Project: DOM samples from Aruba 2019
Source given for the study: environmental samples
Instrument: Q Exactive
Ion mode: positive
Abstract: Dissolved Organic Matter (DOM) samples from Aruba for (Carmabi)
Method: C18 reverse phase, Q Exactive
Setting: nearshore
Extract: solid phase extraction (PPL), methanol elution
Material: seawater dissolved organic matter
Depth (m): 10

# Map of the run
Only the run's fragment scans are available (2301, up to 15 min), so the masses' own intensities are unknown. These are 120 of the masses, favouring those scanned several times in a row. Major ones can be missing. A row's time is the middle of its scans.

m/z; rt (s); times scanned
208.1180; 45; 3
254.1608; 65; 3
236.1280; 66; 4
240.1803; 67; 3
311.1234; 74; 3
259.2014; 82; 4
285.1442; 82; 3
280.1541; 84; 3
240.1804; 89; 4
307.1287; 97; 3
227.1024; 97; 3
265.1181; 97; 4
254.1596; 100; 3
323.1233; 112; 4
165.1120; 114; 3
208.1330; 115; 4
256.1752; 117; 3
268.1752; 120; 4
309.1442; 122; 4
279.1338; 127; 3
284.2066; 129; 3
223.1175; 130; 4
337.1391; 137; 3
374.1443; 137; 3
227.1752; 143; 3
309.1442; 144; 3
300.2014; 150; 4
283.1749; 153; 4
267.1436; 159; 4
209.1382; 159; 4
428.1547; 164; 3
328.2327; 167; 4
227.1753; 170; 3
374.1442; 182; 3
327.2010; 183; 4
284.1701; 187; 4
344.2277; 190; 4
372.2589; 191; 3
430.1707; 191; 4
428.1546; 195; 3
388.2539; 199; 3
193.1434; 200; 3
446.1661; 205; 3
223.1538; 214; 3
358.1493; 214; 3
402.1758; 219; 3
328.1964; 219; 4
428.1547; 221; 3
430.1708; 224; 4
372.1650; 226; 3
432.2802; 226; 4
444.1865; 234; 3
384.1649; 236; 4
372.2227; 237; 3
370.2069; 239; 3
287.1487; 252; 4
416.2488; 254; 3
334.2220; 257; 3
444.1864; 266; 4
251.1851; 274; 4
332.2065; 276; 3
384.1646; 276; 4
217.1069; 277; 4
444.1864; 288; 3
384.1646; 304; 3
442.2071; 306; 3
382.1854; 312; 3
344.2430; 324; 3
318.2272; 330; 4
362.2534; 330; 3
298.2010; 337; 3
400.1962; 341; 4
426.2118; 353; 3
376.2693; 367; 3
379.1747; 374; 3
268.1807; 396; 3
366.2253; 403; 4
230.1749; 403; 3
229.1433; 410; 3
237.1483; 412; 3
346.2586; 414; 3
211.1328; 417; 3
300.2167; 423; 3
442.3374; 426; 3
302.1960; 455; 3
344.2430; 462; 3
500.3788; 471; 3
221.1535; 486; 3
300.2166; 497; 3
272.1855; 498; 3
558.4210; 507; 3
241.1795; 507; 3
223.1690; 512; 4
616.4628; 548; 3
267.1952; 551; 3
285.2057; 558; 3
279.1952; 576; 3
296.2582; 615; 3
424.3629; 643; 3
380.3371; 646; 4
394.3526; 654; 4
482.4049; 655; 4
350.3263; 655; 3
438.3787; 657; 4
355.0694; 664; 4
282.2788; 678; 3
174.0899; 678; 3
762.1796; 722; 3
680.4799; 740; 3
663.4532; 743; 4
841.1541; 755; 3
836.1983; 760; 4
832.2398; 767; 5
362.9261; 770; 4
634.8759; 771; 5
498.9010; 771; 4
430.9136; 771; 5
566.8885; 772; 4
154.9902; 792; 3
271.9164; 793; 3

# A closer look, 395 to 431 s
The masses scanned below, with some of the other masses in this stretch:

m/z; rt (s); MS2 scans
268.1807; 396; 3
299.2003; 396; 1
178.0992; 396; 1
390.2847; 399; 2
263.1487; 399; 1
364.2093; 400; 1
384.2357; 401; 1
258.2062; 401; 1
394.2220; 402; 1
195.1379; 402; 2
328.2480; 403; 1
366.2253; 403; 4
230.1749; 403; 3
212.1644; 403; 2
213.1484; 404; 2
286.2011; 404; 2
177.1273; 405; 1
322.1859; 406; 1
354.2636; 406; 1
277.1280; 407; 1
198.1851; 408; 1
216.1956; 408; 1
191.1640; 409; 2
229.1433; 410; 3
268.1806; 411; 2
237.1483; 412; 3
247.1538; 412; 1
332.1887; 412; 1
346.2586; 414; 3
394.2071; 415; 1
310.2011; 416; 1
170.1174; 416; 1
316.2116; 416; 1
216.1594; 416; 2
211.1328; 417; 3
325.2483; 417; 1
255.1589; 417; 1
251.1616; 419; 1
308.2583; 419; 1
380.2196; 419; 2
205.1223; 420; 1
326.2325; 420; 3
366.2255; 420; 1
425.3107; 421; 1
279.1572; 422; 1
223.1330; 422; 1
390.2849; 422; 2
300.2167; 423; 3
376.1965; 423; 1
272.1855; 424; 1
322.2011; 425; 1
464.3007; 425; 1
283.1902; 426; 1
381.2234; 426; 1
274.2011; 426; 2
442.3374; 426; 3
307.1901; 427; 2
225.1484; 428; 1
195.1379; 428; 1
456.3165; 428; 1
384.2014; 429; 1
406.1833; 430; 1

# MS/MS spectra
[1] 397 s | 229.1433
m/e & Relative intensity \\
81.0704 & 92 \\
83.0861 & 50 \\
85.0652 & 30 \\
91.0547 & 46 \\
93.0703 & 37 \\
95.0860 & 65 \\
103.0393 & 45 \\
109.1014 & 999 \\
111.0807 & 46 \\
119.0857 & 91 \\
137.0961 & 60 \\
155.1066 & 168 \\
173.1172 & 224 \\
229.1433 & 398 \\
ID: Ion C12H21O4+, likely [M+H]+ of C12H20O4; structure open.
Assigned peaks:
81.0704: C6H9+
83.0861: C6H11+
91.0547: C7H7+
95.0860: C7H11+
103.0393: C4H7O3+
109.1014: C8H13+
111.0807: C7H11O+
119.0857: C9H11+
137.0961: C9H13O+ (loss of C3H8O3)
155.1066: C9H15O2+ (loss of C3H6O2)
173.1172: C9H17O3+ (loss of C3H4O)
229.1433: precursor

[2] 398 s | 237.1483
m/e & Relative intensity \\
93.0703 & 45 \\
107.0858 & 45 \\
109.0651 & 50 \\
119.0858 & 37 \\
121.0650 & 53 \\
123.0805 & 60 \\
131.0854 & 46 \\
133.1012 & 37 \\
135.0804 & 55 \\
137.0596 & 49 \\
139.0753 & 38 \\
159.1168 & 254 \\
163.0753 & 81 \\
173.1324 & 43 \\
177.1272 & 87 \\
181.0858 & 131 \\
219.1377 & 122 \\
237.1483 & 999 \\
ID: Ion C14H21O3+, likely [M+H]+ of C14H20O3; structure open.
Assigned peaks:
93.0703: C7H9+
107.0858: C8H11+
109.0651: C7H9O+
119.0858: C9H11+
121.0650: C8H9O+
123.0805: C8H11O+
131.0854: C10H11+
133.1012: C10H13+
135.0804: C9H11O+
137.0596: C8H9O2+
139.0753: C8H11O2+ (loss of C6H10O)
159.1168: C12H15+ (loss of C2H6O3)
163.0753: C10H11O2+ (loss of C4H10O)
173.1324: C13H17+ (loss of CH2O2 + H2O)
177.1272: C12H17O+ (loss of C2H4O2)
181.0858: C10H13O3+ (loss of C4H8)
219.1377: C14H19O2+ (loss of H2O)
237.1483: precursor

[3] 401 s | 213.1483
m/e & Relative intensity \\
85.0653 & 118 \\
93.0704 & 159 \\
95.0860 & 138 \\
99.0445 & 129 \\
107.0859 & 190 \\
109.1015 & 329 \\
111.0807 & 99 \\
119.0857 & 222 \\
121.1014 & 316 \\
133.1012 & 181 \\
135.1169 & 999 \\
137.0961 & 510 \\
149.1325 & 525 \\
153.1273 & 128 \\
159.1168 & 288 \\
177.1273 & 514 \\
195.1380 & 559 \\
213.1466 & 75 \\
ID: Ion C12H21O3+, likely [M+H]+ of C12H20O3; structure open.
Structure candidates, most likely first:
Dodecanedioic acid, O=C(O)CCCCCCCCCCC(=O)O as [M+H-H2O]+: 0.17
oxacyclotridecane-2,9-dione, O=C1CCCCCCC(=O)OCCCC1 as [M+H]+: 0.05
something else: 0.78
Assigned peaks:
85.0653: C5H9O+
93.0704: C7H9+
95.0860: C7H11+
99.0445: C5H7O2+
107.0859: C8H11+
109.1015: C8H13+
111.0807: C7H11O+
119.0857: C9H11+
121.1014: C9H13+ (loss of C3H8O3)
133.1012: C10H13+
135.1169: C10H15+ (loss of C2H6O3)
137.0961: C9H13O+ (loss of C3H8O2)
149.1325: C11H17+ (loss of CH2O2 + H2O)
153.1273: C10H17O+ (loss of C2H4O2)
159.1168: C12H15+ (loss of 3 H2O)
177.1273: C12H17O+ (loss of 2 H2O)
195.1380: C12H19O2+ (loss of H2O)
213.1466: precursor

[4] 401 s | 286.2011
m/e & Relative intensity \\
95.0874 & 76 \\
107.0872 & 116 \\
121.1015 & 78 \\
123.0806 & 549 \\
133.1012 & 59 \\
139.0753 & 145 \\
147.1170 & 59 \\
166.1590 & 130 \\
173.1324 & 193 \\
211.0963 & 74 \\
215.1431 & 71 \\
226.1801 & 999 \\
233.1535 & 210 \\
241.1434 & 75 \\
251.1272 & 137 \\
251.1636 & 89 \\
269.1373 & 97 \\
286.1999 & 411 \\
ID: Ion formula C15H28NO4+; adduct and structure open.
Assigned peaks:
121.1015: C9H13+
123.0806: C8H11O+
133.1012: C10H13+
139.0753: C8H11O2+
147.1170: C11H15+
166.1590: C11H20N+
173.1324: C13H17+
215.1431: C15H19O+
226.1801: C13H24NO2+ (loss of C2H4O2)
233.1535: C15H21O2+ (loss of 2 H2O + NH3)
241.1434: C13H21O4+ (loss of C2H7N)
251.1636: C15H23O3+ (loss of H2O + NH3)
286.1999: precursor

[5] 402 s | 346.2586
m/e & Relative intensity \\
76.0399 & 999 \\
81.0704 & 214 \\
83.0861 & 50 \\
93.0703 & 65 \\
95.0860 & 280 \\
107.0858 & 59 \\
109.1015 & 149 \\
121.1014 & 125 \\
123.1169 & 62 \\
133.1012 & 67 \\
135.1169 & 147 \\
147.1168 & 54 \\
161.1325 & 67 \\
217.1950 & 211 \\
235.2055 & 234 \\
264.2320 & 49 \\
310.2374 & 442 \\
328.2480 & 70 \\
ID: Ion C18H36NO5+, likely [M+H]+ of C18H35NO5; structure open. Likely class: Carboxylic acids and derivatives.
Assigned peaks:
76.0399: C2H6NO2+
81.0704: C6H9+
83.0861: C6H11+
93.0703: C7H9+
95.0860: C7H11+
107.0858: C8H11+
109.1015: C8H13+
121.1014: C9H13+
123.1169: C9H15+
133.1012: C10H13+
135.1169: C10H15+
147.1168: C11H15+
161.1325: C12H17+
217.1950: C16H25+
235.2055: C16H27O+
264.2320: C17H30NO+
310.2374: C18H32NO3+ (loss of 2 H2O)
328.2480: C18H34NO4+ (loss of H2O)

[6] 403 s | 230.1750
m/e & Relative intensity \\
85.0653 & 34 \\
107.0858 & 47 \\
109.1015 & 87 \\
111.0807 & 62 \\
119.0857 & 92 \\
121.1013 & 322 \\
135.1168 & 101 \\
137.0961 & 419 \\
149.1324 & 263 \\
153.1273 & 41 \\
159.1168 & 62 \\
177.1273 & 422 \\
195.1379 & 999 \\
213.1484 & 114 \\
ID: Comes out with scan 3, and the two masses fit one molecule, C12H20O3, as [M+H]+ there and [M+NH4]+ here. The ion is then C12H24NO3+.
Assigned peaks:
107.0858: C8H11+
109.1015: C8H13+
111.0807: C7H11O+
119.0857: C9H11+
121.1013: C9H13+
135.1168: C10H15+
137.0961: C9H13O+
149.1324: C11H17+
153.1273: C10H17O+ (loss of C2H7NO2)
159.1168: C12H15+
177.1273: C12H17O+ (loss of 2 H2O + NH3)
195.1379: C12H19O2+ (loss of H2O + NH3)
213.1484: C12H21O3+ (loss of NH3)

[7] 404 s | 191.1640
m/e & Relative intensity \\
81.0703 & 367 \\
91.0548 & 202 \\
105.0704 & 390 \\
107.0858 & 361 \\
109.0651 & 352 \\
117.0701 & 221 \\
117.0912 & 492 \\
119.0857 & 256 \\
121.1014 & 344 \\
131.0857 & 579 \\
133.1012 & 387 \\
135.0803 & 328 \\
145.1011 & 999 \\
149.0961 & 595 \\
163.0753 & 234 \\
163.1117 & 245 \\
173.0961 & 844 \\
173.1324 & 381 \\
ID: Ion C10H23O3+, likely [M+H]+ of C10H22O3; structure open. Much of the strong signal is not assigned to this ion.

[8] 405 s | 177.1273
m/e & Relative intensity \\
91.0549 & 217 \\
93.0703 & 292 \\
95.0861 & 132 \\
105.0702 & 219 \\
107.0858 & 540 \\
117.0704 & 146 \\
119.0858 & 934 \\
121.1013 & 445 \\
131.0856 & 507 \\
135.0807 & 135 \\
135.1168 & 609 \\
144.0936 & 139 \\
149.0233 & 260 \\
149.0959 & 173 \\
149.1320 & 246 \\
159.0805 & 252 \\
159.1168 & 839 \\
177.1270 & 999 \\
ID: Elutes with scan 3, and the two masses fit one molecule, C12H20O3, as [M+H]+ there and [M+H-2H2O]+ here. The ion is then C12H17O+.
Assigned peaks:
91.0549: C7H7+ (loss of C5H10O)
93.0703: C7H9+ (loss of C5H8O)
95.0861: C7H11+ (loss of C5H6O)
105.0702: C8H9+ (loss of C4H8O)
107.0858: C8H11+ (loss of C4H6O)
117.0704: C9H9+ (loss of C3H8O)
119.0858: C9H11+ (loss of C3H6O)
121.1013: C9H13+ (loss of C3H4O)
131.0856: C10H11+ (loss of C2H6O)
135.0807: C9H11O+ (loss of C3H6)
135.1168: C10H15+ (loss of C2H2O)
144.0936: C11H12+•
149.0959: C10H13O+ (loss of C2H4)
149.1320: C11H17+ (loss of CO)
159.1168: C12H15+ (loss of H2O)
177.1270: precursor

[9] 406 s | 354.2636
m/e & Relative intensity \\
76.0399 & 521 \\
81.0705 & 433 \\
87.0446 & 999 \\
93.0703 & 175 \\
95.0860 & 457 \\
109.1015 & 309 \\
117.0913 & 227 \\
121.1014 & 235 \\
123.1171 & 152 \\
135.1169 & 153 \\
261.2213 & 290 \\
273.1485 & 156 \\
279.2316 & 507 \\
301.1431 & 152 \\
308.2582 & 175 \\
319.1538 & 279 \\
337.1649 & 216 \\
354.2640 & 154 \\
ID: Ion formula C20H36NO4+; adduct and structure open. Likely class: Carboxylic acids and derivatives.
Assigned peaks:
76.0399: C2H6NO2+
81.0705: C6H9+
87.0446: C4H7O2+
93.0703: C7H9+
95.0860: C7H11+
109.1015: C8H13+
117.0913: C6H13O2+
121.1014: C9H13+
123.1171: C9H15+
135.1169: C10H15+
261.2213: C18H29O+ (loss of C2H7NO3)
279.2316: C18H31O2+ (loss of C2H5NO2)
308.2582: C19H34NO2+ (loss of CH2O2)
354.2640: precursor

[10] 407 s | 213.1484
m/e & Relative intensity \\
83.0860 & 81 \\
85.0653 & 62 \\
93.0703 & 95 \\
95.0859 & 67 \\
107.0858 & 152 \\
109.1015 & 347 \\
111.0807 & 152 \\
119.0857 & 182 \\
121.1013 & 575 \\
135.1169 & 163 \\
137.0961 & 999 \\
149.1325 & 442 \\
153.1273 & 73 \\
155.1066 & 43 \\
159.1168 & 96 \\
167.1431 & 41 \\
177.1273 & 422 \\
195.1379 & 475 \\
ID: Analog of Loliolide (CC1(C)CC(O)CC2(C)OC(=O)C=C12); mass difference +16.0313, +CH4. (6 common, 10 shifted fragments) Likely C12H20O3, observed as [M+H]+. Treat the relationship as a lead only.
Assigned peaks:
93.0703: C7H9+
95.0859: C7H11+
107.0858: C8H11+
109.1015: C8H13+
111.0807: C7H11O+
119.0857: C9H11+
121.1013: C9H13+ (loss of C3H8O3)
135.1169: C10H15+ (loss of C2H6O3)
137.0961: C9H13O+ (loss of C3H8O2)
149.1325: C11H17+ (loss of CH2O2 + H2O)
153.1273: C10H17O+ (loss of C2H4O2)
159.1168: C12H15+ (loss of 3 H2O)
167.1431: C11H19O+ (loss of CH2O2)
177.1273: C12H17O+ (loss of 2 H2O)
195.1379: C12H19O2+ (loss of H2O)

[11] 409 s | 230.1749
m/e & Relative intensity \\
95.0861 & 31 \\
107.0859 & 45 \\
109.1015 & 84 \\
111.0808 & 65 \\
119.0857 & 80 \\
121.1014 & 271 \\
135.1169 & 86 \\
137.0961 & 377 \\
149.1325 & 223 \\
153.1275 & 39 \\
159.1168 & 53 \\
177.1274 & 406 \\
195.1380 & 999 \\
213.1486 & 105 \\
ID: Comes out with scan 3, and the two masses fit one molecule, C12H20O3, as [M+H]+ there and [M+NH4]+ here. The ion is then C12H24NO3+.
Assigned peaks:
107.0859: C8H11+
109.1015: C8H13+
111.0808: C7H11O+
119.0857: C9H11+
121.1014: C9H13+
135.1169: C10H15+
137.0961: C9H13O+
149.1325: C11H17+
159.1168: C12H15+
177.1274: C12H17O+ (loss of 2 H2O + NH3)
195.1380: C12H19O2+ (loss of H2O + NH3)
213.1486: C12H21O3+ (loss of NH3)

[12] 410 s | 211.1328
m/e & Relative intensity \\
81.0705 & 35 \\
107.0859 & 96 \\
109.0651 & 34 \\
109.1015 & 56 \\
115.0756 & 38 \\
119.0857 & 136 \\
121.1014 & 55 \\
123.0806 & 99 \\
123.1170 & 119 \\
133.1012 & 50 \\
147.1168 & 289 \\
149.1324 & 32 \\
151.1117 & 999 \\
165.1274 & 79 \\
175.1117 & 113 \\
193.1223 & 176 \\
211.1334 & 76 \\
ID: Ion C12H19O3+, likely [M+H]+ of C12H18O3; structure open.
Structure candidates for C12H18O3 [M+H]+, most likely first:
Jasmonic acid, CCC=CCC1C(=O)CCC1CC(=O)O: 0.21
CCCc1oc(CCC(=O)O)c(C)c1C (in silico): 0.09
something else: 0.70
Assigned peaks:
107.0859: C8H11+
109.1015: C8H13+
119.0857: C9H11+ (loss of C3H8O3)
121.1014: C9H13+ (loss of C3H6O3)
123.0806: C8H11O+ (loss of C4H8O2)
123.1170: C9H15+ (loss of C3H4O3)
133.1012: C10H13+ (loss of C2H6O3)
147.1168: C11H15+ (loss of CH2O2 + H2O)
151.1117: C10H15O+ (loss of C2H4O2)
165.1274: C11H17O+ (loss of CH2O2)
175.1117: C12H15O+ (loss of 2 H2O)
193.1223: C12H17O2+ (loss of H2O)
211.1334: precursor

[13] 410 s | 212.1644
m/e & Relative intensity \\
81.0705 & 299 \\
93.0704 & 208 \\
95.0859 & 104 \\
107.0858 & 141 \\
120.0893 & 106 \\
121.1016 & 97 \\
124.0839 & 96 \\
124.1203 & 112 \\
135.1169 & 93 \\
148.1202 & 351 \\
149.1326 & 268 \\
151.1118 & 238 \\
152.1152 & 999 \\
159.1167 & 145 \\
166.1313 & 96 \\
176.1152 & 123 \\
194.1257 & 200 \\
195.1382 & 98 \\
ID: Ion formula C12H22NO2+; adduct and structure open. Much of the strong signal is not assigned to this ion.

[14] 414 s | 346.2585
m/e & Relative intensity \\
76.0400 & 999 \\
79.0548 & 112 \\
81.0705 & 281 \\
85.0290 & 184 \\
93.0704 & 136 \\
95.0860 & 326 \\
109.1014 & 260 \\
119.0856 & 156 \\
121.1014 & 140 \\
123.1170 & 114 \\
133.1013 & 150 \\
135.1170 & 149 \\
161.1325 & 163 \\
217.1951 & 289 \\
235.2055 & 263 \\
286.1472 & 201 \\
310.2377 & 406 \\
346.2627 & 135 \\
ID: Ion C18H36NO5+, likely [M+H]+ of C18H35NO5; structure open. Likely class: Carboxylic acids and derivatives.
Assigned peaks:
76.0400: C2H6NO2+
79.0548: C6H7+
81.0705: C6H9+
85.0290: C4H5O2+
93.0704: C7H9+
95.0860: C7H11+
109.1014: C8H13+
119.0856: C9H11+
121.1014: C9H13+
123.1170: C9H15+
133.1013: C10H13+
135.1170: C10H15+
161.1325: C12H17+
217.1951: C16H25+
235.2055: C16H27O+
310.2377: C18H32NO3+ (loss of 2 H2O)
346.2627: precursor

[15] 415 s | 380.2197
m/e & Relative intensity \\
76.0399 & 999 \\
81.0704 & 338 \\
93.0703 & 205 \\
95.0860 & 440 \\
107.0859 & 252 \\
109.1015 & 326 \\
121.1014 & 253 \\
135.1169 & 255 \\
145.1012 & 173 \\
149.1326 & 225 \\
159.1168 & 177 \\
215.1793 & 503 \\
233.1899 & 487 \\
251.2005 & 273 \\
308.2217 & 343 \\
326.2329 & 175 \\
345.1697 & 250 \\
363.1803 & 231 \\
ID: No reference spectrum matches. No formula scored well. Low-mass fragments fit 159.1168 C12H15+, 149.1326 C11H17+, 145.1012 C11H13+, 135.1169 C10H15+, 121.1014 C9H13+, 109.1015 C8H13+, 107.0859 C8H11+, 95.0860 C7H11+, 93.0703 C7H9+, 81.0704 C6H9+.

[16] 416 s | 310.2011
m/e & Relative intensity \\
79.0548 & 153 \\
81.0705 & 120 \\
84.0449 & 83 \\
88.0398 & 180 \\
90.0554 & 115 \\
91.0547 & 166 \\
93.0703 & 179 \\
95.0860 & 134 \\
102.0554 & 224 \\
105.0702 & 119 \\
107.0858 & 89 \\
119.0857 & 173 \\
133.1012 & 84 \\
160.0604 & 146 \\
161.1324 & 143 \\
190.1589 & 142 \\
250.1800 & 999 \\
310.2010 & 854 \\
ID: Ion formula C17H28NO4+; adduct and structure open.
Assigned peaks:
79.0548: C6H7+
81.0705: C6H9+
84.0449: C4H6NO+
88.0398: C3H6NO2+
90.0554: C3H8NO2+
91.0547: C7H7+
93.0703: C7H9+
95.0860: C7H11+
102.0554: C4H8NO2+
105.0702: C8H9+
107.0858: C8H11+
119.0857: C9H11+
133.1012: C10H13+
160.0604: C6H10NO4+
161.1324: C12H17+
190.1589: C13H20N+
250.1800: C15H24NO2+ (loss of C2H4O2)
310.2010: precursor

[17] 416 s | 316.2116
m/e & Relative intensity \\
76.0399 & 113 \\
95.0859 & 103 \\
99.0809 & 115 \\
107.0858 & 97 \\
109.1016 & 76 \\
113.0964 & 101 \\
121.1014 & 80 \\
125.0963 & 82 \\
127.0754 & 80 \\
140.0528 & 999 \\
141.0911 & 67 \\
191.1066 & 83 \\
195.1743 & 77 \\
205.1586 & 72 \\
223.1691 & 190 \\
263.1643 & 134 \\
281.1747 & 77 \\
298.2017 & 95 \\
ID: Ion formula probably C16H30NO5+. Much of the strong signal is not assigned to this ion.

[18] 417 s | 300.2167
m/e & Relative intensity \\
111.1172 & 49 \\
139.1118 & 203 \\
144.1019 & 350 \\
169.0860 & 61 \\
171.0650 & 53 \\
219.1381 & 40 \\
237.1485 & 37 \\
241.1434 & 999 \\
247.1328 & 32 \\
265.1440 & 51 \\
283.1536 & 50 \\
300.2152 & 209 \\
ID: Ion formula C16H30NO4+; adduct and structure open. Likely class: Fatty Acyls.
Assigned peaks:
111.1172: C8H15+
139.1118: C9H15O+
144.1019: C7H14NO2+
169.0860: C9H13O3+
171.0650: C8H11O4+
241.1434: C13H21O4+ (loss of C3H9N)
300.2152: precursor

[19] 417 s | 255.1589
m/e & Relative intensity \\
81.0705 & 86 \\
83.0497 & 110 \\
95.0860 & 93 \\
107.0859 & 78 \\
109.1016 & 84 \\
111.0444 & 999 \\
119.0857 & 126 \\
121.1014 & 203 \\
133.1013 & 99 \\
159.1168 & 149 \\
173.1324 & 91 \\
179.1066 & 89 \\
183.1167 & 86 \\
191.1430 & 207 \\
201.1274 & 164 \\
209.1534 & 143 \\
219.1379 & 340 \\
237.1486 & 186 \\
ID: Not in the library, but it fragments like 7-methylidene-10-oxo-4-propan-2-ylundec-5-enoic acid (C=C(C=CC(CCC(=O)O)C(C)C)CCC(C)=O) offset by +1.9793 = +O -CH2. (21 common, 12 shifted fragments) Ion C14H23O4+, neutral C14H22O4. Treat the relationship as a lead only.
Assigned peaks:
81.0705: C6H9+
83.0497: C5H7O+
95.0860: C7H11+
107.0859: C8H11+
109.1016: C8H13+
111.0444: C6H7O2+
119.0857: C9H11+
121.1014: C9H13+
133.1013: C10H13+
159.1168: C12H15+
173.1324: C13H17+
179.1066: C11H15O2+ (loss of C3H8O2)
191.1430: C13H19O+ (loss of CH2O2 + H2O)
201.1274: C14H17O+ (loss of 3 H2O)
219.1379: C14H19O2+ (loss of 2 H2O)
237.1486: C14H21O3+ (loss of H2O)

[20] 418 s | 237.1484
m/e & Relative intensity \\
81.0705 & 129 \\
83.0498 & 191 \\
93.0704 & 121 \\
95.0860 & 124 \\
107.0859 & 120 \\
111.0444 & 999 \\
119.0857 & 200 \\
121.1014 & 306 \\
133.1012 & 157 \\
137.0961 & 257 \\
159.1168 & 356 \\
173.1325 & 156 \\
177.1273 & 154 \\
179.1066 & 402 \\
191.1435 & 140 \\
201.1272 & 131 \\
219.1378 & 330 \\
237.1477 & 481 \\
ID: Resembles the [M+H]+ spectrum of 7-methylidene-10-oxo-4-propan-2-ylundec-5-enoic acid (C=C(C=CC(CCC(=O)O)C(C)C)CCC(C)=O, m/z 253.1798); the precursor differs by -CH4. 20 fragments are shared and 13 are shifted. Likely C14H20O3, observed as [M+H]+. The scaffold is a hypothesis.
Assigned peaks:
81.0705: C6H9+
93.0704: C7H9+
95.0860: C7H11+
107.0859: C8H11+
111.0444: C6H7O2+
119.0857: C9H11+
121.1014: C9H13+
133.1012: C10H13+
137.0961: C9H13O+
159.1168: C12H15+ (loss of C2H6O3)
173.1325: C13H17+ (loss of CH2O2 + H2O)
177.1273: C12H17O+ (loss of C2H4O2)
179.1066: C11H15O2+ (loss of C3H6O)
201.1272: C14H17O+ (loss of 2 H2O)
219.1378: C14H19O2+ (loss of H2O)
237.1477: precursor

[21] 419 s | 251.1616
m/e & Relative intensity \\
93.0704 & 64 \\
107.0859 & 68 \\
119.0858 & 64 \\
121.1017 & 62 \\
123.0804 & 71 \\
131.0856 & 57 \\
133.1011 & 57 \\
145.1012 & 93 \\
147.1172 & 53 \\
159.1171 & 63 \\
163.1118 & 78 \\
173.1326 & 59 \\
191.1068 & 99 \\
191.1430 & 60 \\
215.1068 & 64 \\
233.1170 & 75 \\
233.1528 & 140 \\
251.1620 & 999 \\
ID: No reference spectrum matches. No formula scored well.

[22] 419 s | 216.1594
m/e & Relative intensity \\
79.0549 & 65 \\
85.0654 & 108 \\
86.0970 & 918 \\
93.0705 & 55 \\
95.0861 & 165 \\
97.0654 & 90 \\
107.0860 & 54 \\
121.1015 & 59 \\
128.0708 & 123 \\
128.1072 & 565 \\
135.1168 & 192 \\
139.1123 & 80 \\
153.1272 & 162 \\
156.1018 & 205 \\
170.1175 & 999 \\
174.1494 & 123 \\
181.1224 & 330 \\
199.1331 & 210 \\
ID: [M+H]+ of C11H21NO3, probably Ethyl 3-(N-butylacetamido)propionate, CCCCN(CCC(=O)OCC)C(C)=O.
Structure candidates for C11H21NO3 [M+H]+, most likely first:
Ethyl 3-(N-butylacetamido)propionate, CCCCN(CCC(=O)OCC)C(C)=O: 0.77
something else: 0.23
Assigned peaks:
79.0549: C6H7+
85.0654: C5H9O+
86.0970: C5H12N+
93.0705: C7H9+
95.0861: C7H11+
97.0654: C6H9O+
107.0860: C8H11+
121.1015: C9H13+
128.0708: C6H10NO2+ (loss of C5H12O)
128.1072: C7H14NO+ from *CN(CCCC)C(C)=O
135.1168: C10H15+
139.1123: C9H15O+ (loss of C2H7NO2)
153.1272: C10H17O+ (loss of CH5NO2)
156.1018: C8H14NO2+ (loss of C3H8O)
170.1175: C9H16NO2+ (loss of C2H6O)
174.1494: C9H20NO2+ (loss of C2H2O)
181.1224: C11H17O2+ (loss of H2O + NH3)
199.1331: C11H19O3+ (loss of NH3)

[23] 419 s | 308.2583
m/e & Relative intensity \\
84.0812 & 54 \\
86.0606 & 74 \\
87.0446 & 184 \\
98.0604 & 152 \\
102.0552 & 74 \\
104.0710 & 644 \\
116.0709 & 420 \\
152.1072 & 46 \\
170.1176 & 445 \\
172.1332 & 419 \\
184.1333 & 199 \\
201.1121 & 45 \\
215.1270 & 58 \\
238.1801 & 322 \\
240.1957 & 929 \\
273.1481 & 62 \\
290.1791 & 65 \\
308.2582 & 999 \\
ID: Ion formula C19H34NO2+; adduct and structure open.
Assigned peaks:
84.0812: C5H10N+
86.0606: C4H8NO+
87.0446: C4H7O2+
98.0604: C5H8NO+
102.0552: C4H8NO2+
104.0710: C4H10NO2+
116.0709: C5H10NO2+
152.1072: C9H14NO+
170.1176: C9H16NO2+
172.1332: C9H18NO2+
184.1333: C10H18NO2+
238.1801: C14H24NO2+ (loss of C5H10)
240.1957: C14H26NO2+ (loss of C5H8)
308.2582: precursor

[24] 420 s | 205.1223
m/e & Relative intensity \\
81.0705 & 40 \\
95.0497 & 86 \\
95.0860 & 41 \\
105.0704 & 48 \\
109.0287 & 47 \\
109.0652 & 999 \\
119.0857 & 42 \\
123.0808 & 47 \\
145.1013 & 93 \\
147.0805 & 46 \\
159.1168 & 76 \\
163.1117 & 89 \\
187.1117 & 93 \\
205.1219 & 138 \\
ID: Ion formula C13H17O2+; adduct and structure open. Possibly formed in the source.
Assigned peaks:
95.0497: C6H7O+
95.0860: C7H11+
105.0704: C8H9+
109.0287: C6H5O2+ (loss of C7H12)
109.0652: C7H9O+ (loss of C6H8O)
119.0857: C9H11+ (loss of C4H6O2)
123.0808: C8H11O+ (loss of C5H6O)
145.1013: C11H13+ (loss of C2H4O2)
147.0805: C10H11O+ (loss of C3H6O)
159.1168: C12H15+ (loss of CH2O2)
163.1117: C11H15O+ (loss of C2H2O)
187.1117: C13H15O+ (loss of H2O)
205.1219: precursor

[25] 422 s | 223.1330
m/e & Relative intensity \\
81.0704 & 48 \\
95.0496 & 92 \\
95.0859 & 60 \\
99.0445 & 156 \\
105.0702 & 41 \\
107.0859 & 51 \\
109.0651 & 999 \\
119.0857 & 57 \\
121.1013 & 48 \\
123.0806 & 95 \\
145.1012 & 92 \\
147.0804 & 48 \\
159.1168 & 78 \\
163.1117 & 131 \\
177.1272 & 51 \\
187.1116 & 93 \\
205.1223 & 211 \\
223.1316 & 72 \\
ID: Ion formula C13H19O3+; adduct and structure open.
Assigned peaks:
81.0704: C6H9+
95.0496: C6H7O+
95.0859: C7H11+
99.0445: C5H7O2+
105.0702: C8H9+
107.0859: C8H11+
109.0651: C7H9O+
119.0857: C9H11+
121.1013: C9H13+
123.0806: C8H11O+
145.1012: C11H13+ (loss of C2H6O3)
147.0804: C10H11O+ (loss of C3H8O2)
159.1168: C12H15+ (loss of CH2O2 + H2O)
163.1117: C11H15O+ (loss of C2H4O2)
177.1272: C12H17O+ (loss of CH2O2)
187.1116: C13H15O+ (loss of 2 H2O)
205.1223: C13H17O2+ (loss of H2O)
223.1316: precursor

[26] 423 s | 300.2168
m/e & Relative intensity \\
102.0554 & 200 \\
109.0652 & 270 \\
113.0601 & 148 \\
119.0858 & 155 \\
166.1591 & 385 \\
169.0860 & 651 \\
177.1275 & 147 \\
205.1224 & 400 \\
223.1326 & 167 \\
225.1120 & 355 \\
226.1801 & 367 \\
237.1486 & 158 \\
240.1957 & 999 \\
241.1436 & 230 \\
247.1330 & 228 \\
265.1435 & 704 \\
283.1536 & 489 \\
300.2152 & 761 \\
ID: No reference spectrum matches. No formula scored well. Neutral losses: C3H9N to 241.1436, C2H4O2 to 240.1957. Low-mass fragments fit 166.1591 C11H20N+, 113.0601 C6H9O2+, 109.0652 C7H9O+, 102.0554 C4H8NO2+.

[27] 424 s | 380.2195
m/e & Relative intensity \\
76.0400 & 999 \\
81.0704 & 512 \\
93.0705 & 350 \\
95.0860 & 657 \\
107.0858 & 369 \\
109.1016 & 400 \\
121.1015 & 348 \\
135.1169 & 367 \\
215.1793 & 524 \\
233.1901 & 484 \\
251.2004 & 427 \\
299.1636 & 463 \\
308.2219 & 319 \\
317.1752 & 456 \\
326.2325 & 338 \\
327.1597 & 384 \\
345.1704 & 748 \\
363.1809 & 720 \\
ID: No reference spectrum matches. No formula scored well. Low-mass fragments fit 135.1169 C10H15+, 121.1015 C9H13+, 109.1016 C8H13+, 107.0858 C8H11+, 95.0860 C7H11+, 93.0705 C7H9+, 81.0704 C6H9+.

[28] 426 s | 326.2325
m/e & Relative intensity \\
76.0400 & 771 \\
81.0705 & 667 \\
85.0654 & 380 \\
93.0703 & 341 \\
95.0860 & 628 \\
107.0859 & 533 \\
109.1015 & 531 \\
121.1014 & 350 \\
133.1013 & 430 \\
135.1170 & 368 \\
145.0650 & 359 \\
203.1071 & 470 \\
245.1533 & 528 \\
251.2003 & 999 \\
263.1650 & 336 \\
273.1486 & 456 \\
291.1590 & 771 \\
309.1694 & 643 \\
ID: A weak lead: FA 16:2;O amide of glycine, C18H31NO4, [M+H]+.
Assigned peaks:
76.0400: C2H6NO2+
81.0705: C6H9+
85.0654: C5H9O+
93.0703: C7H9+
95.0860: C7H11+
107.0859: C8H11+
109.1015: C8H13+
121.1014: C9H13+
133.1013: C10H13+
135.1170: C10H15+
145.0650: C10H9O+
245.1533: C16H21O2+
251.2003: C16H27O2+ (loss of C2H5NO2)
263.1650: C16H23O3+

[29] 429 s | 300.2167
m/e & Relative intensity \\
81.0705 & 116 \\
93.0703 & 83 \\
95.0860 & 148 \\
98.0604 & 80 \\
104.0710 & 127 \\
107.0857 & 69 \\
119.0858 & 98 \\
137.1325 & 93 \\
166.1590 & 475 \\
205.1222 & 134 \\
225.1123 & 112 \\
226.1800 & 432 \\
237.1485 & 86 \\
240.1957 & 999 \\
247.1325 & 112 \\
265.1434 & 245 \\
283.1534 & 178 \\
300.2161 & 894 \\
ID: Ion formula C16H30NO4+; adduct and structure open.
Assigned peaks:
81.0705: C6H9+
93.0703: C7H9+
95.0860: C7H11+
98.0604: C5H8NO+
104.0710: C4H10NO2+
107.0857: C8H11+
119.0858: C9H11+
137.1325: C10H17+
166.1590: C11H20N+
205.1222: C13H17O2+
226.1800: C13H24NO2+ (loss of C3H6O2)
237.1485: C14H21O3+
240.1957: C14H26NO2+ (loss of C2H4O2)
300.2161: precursor

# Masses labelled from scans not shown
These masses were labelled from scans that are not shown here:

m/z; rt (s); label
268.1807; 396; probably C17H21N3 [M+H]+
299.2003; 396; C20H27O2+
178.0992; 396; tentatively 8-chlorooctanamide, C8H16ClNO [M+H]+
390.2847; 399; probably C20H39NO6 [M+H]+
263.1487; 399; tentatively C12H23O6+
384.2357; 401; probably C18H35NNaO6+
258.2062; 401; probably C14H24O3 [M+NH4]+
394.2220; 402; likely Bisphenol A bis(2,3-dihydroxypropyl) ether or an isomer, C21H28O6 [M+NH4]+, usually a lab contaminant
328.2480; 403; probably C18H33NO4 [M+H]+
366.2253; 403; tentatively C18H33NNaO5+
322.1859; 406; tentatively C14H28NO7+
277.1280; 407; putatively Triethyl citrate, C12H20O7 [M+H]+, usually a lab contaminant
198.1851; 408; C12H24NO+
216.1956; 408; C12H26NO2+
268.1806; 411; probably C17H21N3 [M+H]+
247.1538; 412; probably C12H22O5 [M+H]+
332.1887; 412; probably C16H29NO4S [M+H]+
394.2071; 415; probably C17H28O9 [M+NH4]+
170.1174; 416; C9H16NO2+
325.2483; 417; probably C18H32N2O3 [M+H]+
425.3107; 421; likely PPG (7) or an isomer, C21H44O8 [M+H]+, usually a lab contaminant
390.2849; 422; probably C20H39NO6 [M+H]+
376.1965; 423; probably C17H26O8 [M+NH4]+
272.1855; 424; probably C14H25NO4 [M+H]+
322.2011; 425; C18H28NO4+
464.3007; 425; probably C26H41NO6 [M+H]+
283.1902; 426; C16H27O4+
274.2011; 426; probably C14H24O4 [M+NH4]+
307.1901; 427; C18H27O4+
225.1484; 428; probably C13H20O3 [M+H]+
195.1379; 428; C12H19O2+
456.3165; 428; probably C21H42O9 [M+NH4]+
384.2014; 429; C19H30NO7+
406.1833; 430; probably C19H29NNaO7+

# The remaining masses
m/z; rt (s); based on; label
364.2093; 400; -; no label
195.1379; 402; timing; probably [M+H-H2O]+ of the molecule that gives 213.1484 (C12H20O3)
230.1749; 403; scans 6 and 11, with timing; probably [M+NH4]+ of the molecule that gives 213.1484 (C12H20O3)
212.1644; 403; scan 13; probably C12H22NO2+ (the spectrum may be mixed)
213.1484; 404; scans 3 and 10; probably C12H20O3 [M+H]+
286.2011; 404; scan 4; C15H28NO4+
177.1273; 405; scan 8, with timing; probably [M+H-2H2O]+ of the molecule that gives 213.1484 (C12H20O3)
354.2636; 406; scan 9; C20H36NO4+
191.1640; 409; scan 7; probably C10H22O3 [M+H]+ (the spectrum may be mixed)
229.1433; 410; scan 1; probably C12H20O4 [M+H]+
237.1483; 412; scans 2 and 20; probably C14H20O3 [M+H]+
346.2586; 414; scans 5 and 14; probably C18H35NO5 [M+H]+
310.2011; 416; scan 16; C17H28NO4+
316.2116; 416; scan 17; tentatively C16H30NO5+ (the spectrum may be mixed)
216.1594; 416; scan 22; likely Ethyl 3-(N-butylacetamido)propionate, C11H21NO3 [M+H]+
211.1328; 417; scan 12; probably C12H18O3 [M+H]+
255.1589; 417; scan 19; C14H23O4+
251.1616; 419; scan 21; no label
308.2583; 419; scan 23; C19H34NO2+
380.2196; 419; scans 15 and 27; no label
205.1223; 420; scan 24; C13H17O2+
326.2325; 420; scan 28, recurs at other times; tentatively FA 16:2;O amide of glycine, C18H31NO4 [M+H]+ (perhaps background, or a peak's tail)
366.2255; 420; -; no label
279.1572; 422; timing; probably [M+Na]+ of the molecule that gives 274.2011 (C14H24O4)
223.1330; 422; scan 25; C13H19O3+
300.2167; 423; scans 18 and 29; C16H30NO4+
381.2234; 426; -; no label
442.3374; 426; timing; probably [M+NH4]+ of the molecule that gives 425.3107 (likely PPG (7) or an isomer), usually a lab contaminant

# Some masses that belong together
- At 404 s, 4 masses probably come from one molecule, C12H20O3: 213.1484 [M+H]+, 230.1749 [M+NH4]+, 195.1379 [M+H-H2O]+ and 177.1273 [M+H-2H2O]+.
- At 421 s, 2 masses probably come from one molecule, likely PPG (7) or an isomer (C21H44O8), usually a lab contaminant: 425.3107 [M+H]+ and 442.3374 [M+NH4]+.
- At 426 s, 2 masses probably come from one molecule, C14H24O4: 274.2011 [M+NH4]+ and 279.1572 [M+Na]+.